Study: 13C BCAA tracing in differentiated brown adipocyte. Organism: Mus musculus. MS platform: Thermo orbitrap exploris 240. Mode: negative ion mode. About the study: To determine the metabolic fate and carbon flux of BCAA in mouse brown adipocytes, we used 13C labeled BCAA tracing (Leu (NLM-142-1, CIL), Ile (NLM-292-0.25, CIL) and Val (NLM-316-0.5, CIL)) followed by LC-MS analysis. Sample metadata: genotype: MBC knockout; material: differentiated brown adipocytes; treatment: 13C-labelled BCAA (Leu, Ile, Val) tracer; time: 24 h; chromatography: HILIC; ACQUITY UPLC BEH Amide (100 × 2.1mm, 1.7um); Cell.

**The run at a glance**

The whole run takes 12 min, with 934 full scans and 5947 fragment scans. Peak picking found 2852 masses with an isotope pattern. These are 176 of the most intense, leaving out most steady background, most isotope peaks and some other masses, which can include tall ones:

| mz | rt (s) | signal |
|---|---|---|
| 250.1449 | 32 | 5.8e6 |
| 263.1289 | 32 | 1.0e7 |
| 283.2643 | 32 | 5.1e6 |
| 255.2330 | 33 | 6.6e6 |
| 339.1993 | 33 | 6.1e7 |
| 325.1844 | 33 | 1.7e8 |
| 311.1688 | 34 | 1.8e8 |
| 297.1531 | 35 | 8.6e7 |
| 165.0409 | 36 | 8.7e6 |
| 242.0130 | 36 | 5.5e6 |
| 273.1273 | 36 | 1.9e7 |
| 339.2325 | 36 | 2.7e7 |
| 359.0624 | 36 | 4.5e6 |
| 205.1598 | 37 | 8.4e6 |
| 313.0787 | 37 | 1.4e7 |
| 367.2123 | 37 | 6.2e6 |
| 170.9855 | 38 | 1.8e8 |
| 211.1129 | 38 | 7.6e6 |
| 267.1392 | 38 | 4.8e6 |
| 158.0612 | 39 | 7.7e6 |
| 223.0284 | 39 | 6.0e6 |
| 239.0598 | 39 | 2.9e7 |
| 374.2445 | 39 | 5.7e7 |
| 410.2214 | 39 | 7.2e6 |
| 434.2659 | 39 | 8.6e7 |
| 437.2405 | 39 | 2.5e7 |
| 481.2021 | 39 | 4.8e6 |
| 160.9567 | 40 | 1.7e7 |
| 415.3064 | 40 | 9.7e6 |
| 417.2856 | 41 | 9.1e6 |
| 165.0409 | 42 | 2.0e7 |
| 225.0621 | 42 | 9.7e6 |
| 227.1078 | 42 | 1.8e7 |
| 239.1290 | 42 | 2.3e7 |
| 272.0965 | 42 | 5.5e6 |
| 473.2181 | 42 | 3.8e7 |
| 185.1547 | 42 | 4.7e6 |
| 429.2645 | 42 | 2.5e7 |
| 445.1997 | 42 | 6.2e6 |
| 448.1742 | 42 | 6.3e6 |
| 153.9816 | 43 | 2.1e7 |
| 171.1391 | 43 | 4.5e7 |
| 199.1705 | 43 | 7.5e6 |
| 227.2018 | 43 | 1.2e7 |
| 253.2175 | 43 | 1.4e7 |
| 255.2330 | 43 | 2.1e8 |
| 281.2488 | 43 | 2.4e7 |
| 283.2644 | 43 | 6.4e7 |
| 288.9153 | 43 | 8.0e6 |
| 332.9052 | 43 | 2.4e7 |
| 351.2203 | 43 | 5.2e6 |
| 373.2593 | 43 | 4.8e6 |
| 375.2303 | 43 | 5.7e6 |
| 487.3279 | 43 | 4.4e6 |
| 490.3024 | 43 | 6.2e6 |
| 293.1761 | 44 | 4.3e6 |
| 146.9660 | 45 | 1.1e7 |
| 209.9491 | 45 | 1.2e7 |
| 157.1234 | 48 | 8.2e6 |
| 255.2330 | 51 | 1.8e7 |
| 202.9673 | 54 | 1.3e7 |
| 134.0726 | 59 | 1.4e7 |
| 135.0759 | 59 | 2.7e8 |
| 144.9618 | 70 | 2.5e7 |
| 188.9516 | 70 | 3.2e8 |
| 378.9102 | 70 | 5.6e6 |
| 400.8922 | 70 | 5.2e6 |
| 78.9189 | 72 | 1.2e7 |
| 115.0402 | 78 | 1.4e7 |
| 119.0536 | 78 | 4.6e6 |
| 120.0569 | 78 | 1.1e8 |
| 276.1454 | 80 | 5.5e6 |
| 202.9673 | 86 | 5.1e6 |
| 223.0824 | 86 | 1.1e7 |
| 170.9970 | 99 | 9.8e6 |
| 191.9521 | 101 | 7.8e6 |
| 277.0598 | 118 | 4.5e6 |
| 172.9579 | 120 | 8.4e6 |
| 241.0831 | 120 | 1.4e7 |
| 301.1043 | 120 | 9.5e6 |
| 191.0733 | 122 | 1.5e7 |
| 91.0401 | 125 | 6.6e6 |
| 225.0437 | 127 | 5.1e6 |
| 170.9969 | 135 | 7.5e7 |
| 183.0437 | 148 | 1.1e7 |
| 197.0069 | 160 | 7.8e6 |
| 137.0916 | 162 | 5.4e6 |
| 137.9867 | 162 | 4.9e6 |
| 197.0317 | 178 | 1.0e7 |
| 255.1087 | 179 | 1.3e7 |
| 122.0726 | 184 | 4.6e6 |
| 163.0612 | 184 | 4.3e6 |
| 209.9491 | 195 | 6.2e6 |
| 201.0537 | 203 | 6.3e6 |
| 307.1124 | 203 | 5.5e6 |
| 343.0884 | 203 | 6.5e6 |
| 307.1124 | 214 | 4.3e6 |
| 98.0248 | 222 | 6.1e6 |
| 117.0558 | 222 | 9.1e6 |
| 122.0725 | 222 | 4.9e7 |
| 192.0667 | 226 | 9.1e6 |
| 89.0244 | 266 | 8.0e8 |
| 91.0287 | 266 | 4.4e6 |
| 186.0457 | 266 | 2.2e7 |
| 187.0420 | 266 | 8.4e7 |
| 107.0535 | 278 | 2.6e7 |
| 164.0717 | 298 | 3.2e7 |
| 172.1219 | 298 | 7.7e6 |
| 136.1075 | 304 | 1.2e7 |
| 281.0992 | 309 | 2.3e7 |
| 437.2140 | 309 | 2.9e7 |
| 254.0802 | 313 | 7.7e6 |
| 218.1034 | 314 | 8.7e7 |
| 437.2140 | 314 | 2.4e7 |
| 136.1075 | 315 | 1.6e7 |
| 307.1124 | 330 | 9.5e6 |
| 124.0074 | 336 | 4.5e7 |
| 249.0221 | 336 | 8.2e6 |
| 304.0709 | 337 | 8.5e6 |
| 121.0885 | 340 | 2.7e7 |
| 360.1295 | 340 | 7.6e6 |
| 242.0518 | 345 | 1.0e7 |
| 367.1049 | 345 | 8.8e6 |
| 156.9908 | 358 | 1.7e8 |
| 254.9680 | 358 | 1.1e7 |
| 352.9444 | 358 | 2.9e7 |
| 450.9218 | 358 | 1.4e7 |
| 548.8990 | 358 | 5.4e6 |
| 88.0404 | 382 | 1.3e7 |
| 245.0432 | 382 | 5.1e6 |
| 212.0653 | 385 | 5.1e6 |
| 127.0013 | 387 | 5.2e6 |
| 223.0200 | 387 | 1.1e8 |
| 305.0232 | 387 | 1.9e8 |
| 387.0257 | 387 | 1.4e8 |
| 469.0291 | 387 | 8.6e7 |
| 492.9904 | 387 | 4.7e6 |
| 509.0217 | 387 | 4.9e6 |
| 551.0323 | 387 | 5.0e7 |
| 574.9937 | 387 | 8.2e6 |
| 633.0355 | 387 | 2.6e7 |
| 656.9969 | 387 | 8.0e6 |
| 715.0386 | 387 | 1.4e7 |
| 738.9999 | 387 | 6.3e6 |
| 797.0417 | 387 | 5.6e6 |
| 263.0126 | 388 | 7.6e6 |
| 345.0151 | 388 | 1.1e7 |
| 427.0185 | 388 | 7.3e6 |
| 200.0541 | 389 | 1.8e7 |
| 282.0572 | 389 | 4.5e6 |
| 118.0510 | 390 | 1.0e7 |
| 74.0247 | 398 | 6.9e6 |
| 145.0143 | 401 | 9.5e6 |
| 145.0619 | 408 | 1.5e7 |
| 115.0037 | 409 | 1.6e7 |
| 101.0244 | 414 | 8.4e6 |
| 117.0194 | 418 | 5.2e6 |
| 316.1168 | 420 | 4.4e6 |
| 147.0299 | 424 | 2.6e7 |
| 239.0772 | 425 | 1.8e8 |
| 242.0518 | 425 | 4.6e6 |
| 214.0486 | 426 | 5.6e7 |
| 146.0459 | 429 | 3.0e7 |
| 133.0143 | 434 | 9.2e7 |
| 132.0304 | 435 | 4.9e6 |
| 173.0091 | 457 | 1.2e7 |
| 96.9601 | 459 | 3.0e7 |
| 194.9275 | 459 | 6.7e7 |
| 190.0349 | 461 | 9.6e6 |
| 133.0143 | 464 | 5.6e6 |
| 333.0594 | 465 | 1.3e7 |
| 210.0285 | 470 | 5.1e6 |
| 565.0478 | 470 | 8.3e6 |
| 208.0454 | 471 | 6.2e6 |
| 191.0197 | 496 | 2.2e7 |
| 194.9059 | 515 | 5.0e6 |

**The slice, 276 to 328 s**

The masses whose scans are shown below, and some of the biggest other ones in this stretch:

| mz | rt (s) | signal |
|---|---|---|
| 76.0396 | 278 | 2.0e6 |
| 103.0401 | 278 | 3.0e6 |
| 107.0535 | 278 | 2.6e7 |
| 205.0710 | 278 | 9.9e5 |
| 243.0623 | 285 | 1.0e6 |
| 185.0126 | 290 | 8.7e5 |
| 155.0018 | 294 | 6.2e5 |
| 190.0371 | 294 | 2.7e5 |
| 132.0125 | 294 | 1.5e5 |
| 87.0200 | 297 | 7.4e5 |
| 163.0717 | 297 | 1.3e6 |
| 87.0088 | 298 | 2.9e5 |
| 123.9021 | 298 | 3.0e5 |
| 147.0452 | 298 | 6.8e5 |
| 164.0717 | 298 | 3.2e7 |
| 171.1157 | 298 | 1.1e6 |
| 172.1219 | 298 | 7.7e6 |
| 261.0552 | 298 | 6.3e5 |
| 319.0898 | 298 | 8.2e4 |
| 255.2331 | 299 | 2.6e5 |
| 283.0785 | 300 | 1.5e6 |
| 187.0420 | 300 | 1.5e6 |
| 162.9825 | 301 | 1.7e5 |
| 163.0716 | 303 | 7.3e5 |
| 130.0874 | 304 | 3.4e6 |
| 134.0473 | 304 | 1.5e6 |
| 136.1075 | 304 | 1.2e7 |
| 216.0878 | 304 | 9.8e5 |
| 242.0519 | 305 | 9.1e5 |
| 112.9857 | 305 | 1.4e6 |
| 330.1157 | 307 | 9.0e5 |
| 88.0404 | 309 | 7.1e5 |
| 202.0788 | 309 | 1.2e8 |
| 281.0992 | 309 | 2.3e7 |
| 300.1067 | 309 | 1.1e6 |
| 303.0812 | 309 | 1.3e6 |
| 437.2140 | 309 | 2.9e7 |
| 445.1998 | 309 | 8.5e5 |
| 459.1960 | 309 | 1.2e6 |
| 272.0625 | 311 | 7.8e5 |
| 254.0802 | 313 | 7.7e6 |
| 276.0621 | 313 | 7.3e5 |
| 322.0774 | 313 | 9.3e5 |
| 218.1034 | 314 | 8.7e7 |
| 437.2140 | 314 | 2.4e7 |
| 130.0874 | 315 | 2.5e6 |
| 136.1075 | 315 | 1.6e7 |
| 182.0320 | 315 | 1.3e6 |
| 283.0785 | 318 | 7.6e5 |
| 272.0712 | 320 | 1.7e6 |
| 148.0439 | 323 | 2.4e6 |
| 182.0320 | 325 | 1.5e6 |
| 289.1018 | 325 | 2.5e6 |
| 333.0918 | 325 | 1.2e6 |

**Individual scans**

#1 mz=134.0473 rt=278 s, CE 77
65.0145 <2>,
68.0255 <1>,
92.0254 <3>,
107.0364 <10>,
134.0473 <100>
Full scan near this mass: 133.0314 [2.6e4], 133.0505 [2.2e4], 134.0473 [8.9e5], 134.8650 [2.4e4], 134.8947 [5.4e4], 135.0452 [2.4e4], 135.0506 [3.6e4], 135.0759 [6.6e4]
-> Ion formula C5H4N5-; adduct and structure open. (p = 1.00).
Peak assignments:
65.0145 C3HN2- (loss of C2H3N3)
92.0254 C4H2N3- (loss of CH2N2)
107.0364 C4H3N4- (loss of HCN)
134.0473 C5H4N5- (precursor)

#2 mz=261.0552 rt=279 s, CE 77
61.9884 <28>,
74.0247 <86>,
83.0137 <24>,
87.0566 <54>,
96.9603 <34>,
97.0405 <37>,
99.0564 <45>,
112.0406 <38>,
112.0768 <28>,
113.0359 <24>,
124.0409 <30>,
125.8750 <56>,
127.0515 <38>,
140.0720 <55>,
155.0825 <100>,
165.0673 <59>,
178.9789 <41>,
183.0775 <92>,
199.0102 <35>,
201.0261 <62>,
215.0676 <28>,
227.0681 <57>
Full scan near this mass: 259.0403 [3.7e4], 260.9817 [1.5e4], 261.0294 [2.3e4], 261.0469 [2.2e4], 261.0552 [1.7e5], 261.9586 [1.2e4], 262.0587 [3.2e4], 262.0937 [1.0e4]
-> Ion formula C9H13N2O5S-; adduct and structure open. (p = 1.00). Likely class: Carboxylic acids and derivatives.
Peak assignments:
74.0247 C2H4NO2-
83.0137 C4H3O2-
87.0566 C3H7N2O-
96.9603 HO4S-
97.0405 C4H5N2O-
99.0564 C4H7N2O-
112.0406 C5H6NO2-
112.0768 C6H10NO-
113.0359 C4H5N2O2-
124.0409 C6H6NO2-
127.0515 C5H7N2O2-
140.0720 C7H10NO2-
155.0825 C7H11N2O2-
165.0673 C8H9N2O2- (loss of CH4O3S)
183.0775 C8H11N2O3- (loss of CH2O2S)
215.0676 C8H11N2O5- (loss of CH2S)
227.0681 C9H11N2O5- (loss of H2S)

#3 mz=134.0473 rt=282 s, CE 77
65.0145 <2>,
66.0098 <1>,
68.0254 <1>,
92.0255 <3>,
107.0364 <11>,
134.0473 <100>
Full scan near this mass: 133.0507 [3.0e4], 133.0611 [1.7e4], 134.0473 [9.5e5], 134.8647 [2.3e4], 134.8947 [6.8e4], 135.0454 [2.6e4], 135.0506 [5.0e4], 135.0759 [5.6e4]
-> C5H5N5, seen as [M-H]-; assigned to Adenine, Nc1nc[nH]c2ncnc1-2. (p = 0.95).
Peak assignments:
65.0145 C3HN2- (loss of C2H3N3)
92.0255 C4H2N3- (loss of CH2N2)
107.0364 C4H3N4- (loss of HCN)
134.0473 C5H4N5- (precursor)
Chance of each structure for C5H5N5 [M-H]-:
Adenine, Nc1nc[nH]c2ncnc1-2 0.95
none of these 0.05

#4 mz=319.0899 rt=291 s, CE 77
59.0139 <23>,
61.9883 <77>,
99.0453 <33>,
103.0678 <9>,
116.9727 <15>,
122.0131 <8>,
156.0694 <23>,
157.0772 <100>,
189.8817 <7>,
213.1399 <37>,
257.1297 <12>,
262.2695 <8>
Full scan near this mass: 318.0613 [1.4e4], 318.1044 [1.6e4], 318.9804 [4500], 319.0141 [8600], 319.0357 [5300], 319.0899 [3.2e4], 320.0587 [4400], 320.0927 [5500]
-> Small ions: 157.0772 C10H9N2-, 99.0453 C5H7O2-, 59.0139 C2H3O2-. No confident formula. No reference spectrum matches.

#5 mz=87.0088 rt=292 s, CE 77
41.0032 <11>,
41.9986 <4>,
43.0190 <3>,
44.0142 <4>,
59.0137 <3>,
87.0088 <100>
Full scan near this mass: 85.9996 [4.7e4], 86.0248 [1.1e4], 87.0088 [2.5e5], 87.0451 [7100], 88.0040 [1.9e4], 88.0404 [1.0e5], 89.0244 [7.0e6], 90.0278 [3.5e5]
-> Ion formula C3H3O3-; adduct and structure open. (p = 1.00).
Peak assignments:
41.0032 C2HO- (loss of CH2O2)
43.0190 C2H3O- (loss of CO2)
59.0137 C2H3O2- (loss of CO)
87.0088 C3H3O3- (precursor)

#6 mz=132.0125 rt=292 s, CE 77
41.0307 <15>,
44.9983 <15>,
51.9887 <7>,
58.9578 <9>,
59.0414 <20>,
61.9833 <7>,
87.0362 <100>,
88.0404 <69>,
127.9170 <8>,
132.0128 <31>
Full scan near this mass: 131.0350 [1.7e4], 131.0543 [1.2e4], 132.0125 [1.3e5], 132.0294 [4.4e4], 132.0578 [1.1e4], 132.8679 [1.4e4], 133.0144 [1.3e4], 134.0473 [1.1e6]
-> Ion formula C4H6NO2S-; adduct and structure open. This scan alone may not settle the call.

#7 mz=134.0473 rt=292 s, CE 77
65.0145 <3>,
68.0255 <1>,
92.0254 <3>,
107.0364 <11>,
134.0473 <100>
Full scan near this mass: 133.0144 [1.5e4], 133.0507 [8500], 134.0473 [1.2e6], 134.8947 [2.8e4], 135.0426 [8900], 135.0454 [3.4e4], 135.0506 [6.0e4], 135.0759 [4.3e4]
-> C5H5N5, seen as [M-H]-; assigned to Adenine, Nc1nc[nH]c2ncnc1-2. (p = 0.95).
Peak assignments:
65.0145 C3HN2- (loss of C2H3N3)
92.0254 C4H2N3- (loss of CH2N2)
107.0364 C4H3N4- (loss of HCN)
134.0473 C5H4N5- (precursor)
Chance of each structure for C5H5N5 [M-H]-:
Adenine, Nc1nc[nH]c2ncnc1-2 0.95
none of these 0.05

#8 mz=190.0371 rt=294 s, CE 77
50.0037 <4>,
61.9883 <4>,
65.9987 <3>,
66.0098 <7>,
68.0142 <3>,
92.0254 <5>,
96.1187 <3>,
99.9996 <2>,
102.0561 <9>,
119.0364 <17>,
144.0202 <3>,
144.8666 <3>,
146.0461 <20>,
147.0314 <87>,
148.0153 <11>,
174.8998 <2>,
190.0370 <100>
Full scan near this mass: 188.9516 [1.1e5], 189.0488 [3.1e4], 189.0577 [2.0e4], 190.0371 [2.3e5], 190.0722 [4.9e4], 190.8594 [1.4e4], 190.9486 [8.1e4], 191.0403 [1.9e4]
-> Ion formula C7H4N5O2-; adduct and structure open. (p = 0.99).
Peak assignments:
50.0037 C3N-
92.0254 C4H2N3- (loss of C3H2N2O2)
119.0364 C5H3N4- (loss of C2HNO2)
190.0370 C7H4N5O2- (precursor)

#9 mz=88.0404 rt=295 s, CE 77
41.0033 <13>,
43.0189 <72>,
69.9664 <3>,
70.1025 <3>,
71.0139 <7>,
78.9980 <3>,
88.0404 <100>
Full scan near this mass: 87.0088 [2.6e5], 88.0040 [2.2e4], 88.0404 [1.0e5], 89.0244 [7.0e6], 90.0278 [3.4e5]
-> Ion formula C3H6NO2-; adduct and structure open. (p = 1.00).
Peak assignments:
41.0033 C2HO- (loss of CH5NO)
43.0189 C2H3O- (loss of CH3NO)
71.0139 C3H3O2- (loss of NH3)
88.0404 C3H6NO2- (precursor)

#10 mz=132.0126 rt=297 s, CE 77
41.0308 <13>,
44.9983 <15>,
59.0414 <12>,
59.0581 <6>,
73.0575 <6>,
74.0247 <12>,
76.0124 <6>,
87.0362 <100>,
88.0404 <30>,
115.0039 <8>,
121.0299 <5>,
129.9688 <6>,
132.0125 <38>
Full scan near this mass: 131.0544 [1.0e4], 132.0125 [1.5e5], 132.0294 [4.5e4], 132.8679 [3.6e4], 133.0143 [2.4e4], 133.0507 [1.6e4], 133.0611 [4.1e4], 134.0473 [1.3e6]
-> Small ions: 74.0247 C2H4NO2-. No confident formula. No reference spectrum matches.

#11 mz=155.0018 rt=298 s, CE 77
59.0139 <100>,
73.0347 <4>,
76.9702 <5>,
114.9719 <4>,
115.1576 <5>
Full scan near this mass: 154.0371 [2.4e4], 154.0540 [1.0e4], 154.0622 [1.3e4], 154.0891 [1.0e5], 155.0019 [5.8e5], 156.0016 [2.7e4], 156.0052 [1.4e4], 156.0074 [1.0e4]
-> Ion formula probably C3H7O5S-. (p = 0.62).
Peak assignments:
59.0139 C2H3O2- (loss of CH4O3S)
76.9702 CHO2S- (loss of C2H6O3)

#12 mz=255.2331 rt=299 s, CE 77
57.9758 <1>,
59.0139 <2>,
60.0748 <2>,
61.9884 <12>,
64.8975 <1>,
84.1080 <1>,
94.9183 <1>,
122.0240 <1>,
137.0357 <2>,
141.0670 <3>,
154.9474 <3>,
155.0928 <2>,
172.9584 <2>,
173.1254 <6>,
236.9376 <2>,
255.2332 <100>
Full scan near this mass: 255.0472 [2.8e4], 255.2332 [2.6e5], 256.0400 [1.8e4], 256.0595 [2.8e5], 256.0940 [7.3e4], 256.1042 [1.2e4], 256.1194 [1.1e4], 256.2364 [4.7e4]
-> Ion formula C16H31O2-; adduct and structure open. This scan alone may not settle the call.

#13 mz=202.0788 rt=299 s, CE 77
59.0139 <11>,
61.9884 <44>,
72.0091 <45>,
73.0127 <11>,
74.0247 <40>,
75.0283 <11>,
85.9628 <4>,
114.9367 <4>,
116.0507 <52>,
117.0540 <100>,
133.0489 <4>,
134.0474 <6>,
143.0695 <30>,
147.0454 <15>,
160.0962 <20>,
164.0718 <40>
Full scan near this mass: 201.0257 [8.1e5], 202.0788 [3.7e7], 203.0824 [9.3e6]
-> No confident formula. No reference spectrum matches.

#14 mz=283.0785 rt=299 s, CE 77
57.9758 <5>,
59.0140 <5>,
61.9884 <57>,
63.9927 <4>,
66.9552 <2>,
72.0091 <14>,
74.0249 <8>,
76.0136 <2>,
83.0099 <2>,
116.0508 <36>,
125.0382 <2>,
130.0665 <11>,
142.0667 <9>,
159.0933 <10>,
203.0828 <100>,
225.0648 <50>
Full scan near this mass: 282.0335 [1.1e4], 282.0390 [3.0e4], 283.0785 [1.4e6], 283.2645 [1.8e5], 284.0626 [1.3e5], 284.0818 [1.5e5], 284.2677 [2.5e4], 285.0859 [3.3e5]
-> Small ions: 74.0249 C2H4NO2-, 72.0091 C2H2NO2-. No confident formula. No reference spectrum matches.

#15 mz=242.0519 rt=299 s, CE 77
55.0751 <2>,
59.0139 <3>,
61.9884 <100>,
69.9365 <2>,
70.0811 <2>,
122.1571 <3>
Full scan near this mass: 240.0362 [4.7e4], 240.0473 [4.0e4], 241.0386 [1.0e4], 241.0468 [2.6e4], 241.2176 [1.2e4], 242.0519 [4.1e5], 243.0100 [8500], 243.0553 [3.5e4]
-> Ion formula probably C6H12NO9-. This scan alone may not settle the call. (p = 0.82)

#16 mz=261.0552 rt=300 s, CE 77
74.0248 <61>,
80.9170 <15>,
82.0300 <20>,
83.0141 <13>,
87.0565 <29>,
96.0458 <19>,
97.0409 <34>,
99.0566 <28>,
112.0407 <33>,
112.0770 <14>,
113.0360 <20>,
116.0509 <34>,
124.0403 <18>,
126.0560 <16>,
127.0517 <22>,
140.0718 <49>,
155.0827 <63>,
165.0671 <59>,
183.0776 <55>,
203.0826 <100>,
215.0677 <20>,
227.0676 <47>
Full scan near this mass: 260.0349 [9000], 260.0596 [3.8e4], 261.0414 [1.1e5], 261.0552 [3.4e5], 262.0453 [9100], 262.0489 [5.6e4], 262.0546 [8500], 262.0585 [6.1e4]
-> Ion formula C9H13N2O5S-; adduct and structure open. (p = 1.00). Likely class: Carboxylic acids and derivatives.
Peak assignments:
74.0248 C2H4NO2-
82.0300 C4H4NO-
83.0141 C4H3O2-
87.0565 C3H7N2O-
96.0458 C5H6NO-
97.0409 C4H5N2O-
99.0566 C4H7N2O-
112.0407 C5H6NO2-
112.0770 C6H10NO-
113.0360 C4H5N2O2-
116.0509 C8H6N-
124.0403 C6H6NO2-
126.0560 C6H8NO2-
127.0517 C5H7N2O2-
140.0718 C7H10NO2-
155.0827 C7H11N2O2-
165.0671 C8H9N2O2- (loss of CH4O3S)
183.0776 C8H11N2O3- (loss of CH2O2S)
215.0677 C8H11N2O5- (loss of CH2S)
227.0676 C9H11N2O5- (loss of H2S)

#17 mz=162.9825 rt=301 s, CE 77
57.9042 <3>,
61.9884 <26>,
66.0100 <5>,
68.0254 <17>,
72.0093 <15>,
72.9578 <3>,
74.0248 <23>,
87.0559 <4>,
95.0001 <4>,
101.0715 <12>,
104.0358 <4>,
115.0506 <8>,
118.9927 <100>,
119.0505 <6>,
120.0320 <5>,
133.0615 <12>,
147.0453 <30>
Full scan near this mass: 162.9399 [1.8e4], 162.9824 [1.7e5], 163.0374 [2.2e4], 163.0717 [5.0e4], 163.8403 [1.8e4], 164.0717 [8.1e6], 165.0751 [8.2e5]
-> Ion formula probably C3F5O2-. Much of the strong signal is not assigned to this ion.

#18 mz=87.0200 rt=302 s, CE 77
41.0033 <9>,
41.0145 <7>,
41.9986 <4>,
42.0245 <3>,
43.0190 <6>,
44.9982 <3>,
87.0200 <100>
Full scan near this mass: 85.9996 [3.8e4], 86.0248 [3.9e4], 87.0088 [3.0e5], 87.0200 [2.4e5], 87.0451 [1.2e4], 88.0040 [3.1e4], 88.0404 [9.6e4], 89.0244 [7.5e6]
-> Ion formula C2H3N2O2-; adduct and structure open. The spectrum may be mixed.

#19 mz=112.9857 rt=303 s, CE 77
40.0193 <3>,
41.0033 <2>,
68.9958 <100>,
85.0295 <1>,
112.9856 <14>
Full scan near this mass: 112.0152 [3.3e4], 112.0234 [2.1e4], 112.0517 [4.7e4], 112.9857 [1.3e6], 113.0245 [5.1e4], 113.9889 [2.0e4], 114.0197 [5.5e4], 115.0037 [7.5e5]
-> Likely Trifluoroacetic acid, O=C(O)C(F)(F)F (C2HF3O2, [M-H]-). (p = 0.82). Likely class: Carboxylic acids and derivatives.
Peak assignments:
68.9958 CF3- (loss of CO2)
112.9856 C2F3O2- (precursor)
Chance of each structure for C2HF3O2 [M-H]-:
Trifluoroacetic acid, O=C(O)C(F)(F)F 0.82
none of these 0.18

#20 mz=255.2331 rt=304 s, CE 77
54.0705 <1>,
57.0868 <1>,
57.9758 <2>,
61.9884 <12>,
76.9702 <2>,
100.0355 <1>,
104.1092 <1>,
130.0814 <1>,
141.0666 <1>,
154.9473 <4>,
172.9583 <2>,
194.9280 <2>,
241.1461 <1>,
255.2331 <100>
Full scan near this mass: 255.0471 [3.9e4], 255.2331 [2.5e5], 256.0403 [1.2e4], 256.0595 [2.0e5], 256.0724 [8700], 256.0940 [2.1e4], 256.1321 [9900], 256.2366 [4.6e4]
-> Ion formula C16H31O2-; adduct and structure open.

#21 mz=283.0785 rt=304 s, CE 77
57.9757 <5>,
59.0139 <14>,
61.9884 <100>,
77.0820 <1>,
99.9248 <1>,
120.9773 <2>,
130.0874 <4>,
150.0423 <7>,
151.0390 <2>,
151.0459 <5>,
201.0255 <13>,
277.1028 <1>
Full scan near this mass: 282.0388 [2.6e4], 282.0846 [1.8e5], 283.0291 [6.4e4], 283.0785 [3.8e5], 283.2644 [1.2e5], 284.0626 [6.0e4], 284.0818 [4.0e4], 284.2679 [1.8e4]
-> Small ions: 59.0139 C2H3O2-. Candidate ion formulas, none certain: C8H15N2O9-, score 0.89. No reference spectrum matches.

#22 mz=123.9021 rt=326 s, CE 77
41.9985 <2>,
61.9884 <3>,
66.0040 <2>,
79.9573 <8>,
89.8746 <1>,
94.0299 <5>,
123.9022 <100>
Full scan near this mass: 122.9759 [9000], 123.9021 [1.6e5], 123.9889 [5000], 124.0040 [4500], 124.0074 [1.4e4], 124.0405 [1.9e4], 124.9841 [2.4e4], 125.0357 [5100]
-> Likely inorganic or metal-containing ion. This scan alone may not settle the call. (p = 0.78)

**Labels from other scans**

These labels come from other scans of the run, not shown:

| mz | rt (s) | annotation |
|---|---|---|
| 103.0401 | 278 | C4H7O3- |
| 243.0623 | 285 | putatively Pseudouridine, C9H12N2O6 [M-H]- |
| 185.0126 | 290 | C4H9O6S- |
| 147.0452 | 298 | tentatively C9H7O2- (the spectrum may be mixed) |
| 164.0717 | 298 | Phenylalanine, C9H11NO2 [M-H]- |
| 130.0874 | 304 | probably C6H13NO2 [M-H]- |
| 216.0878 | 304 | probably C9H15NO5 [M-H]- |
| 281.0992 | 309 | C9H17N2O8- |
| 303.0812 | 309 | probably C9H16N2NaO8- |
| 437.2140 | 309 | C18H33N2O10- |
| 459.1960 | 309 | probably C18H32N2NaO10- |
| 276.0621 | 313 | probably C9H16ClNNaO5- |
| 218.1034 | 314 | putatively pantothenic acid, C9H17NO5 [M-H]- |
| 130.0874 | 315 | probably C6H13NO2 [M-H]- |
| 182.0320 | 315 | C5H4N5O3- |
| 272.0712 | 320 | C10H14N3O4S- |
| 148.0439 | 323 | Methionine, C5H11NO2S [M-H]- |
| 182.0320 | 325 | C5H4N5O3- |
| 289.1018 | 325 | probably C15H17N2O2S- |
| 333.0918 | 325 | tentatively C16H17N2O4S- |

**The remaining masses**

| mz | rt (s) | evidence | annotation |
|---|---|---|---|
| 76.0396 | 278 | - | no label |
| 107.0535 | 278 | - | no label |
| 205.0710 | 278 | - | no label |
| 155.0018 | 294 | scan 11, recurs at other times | tentatively C3H7O5S- (perhaps background, or a peak's tail) |
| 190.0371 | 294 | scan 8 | C7H4N5O2- |
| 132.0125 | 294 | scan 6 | probably C4H6NO2S- |
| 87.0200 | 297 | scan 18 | probably C2H3N2O2- (the spectrum may be mixed) |
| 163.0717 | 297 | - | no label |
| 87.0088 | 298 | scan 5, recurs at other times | C3H3O3- (perhaps background, or a peak's tail) |
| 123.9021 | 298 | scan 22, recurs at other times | probably an inorganic or metal-containing ion (perhaps background, or a peak's tail) |
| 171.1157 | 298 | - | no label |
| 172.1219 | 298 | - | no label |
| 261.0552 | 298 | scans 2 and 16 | C9H13N2O5S- |
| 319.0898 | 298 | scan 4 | no label |
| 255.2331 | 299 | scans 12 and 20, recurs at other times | probably C16H31O2- (perhaps background, or a peak's tail) |
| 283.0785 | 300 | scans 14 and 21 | no label |
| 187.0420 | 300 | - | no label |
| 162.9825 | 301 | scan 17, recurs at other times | tentatively C3F5O2- (the spectrum may be mixed) (perhaps background, or a peak's tail) |
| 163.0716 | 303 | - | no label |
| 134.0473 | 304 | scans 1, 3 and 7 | Adenine, C5H5N5 [M-H]- |
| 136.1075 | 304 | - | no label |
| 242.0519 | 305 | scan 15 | tentatively C6H12NO9- |
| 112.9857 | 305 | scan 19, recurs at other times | likely Trifluoroacetic acid, C2HF3O2 [M-H]-, usually a lab contaminant (perhaps background, or a peak's tail) |
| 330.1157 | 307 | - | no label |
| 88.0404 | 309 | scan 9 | C3H6NO2- |
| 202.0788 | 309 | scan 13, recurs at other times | no label (perhaps background, or a peak's tail) |
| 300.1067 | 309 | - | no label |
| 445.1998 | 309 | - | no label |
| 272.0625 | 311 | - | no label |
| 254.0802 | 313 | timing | probably [M+Cl]- of the molecule that gives 218.1034 (putatively pantothenic acid) |
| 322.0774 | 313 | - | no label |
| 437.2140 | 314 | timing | probably [2M-H]- of the molecule that gives 218.1034 (putatively pantothenic acid) |
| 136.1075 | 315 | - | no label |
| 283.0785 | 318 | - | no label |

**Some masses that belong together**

- At 314 s, 3 masses probably come from one molecule, putatively pantothenic acid (C9H17NO5): 218.1034 [M-H]-, 254.0802 [M+Cl]- and 437.2140 [2M-H]-.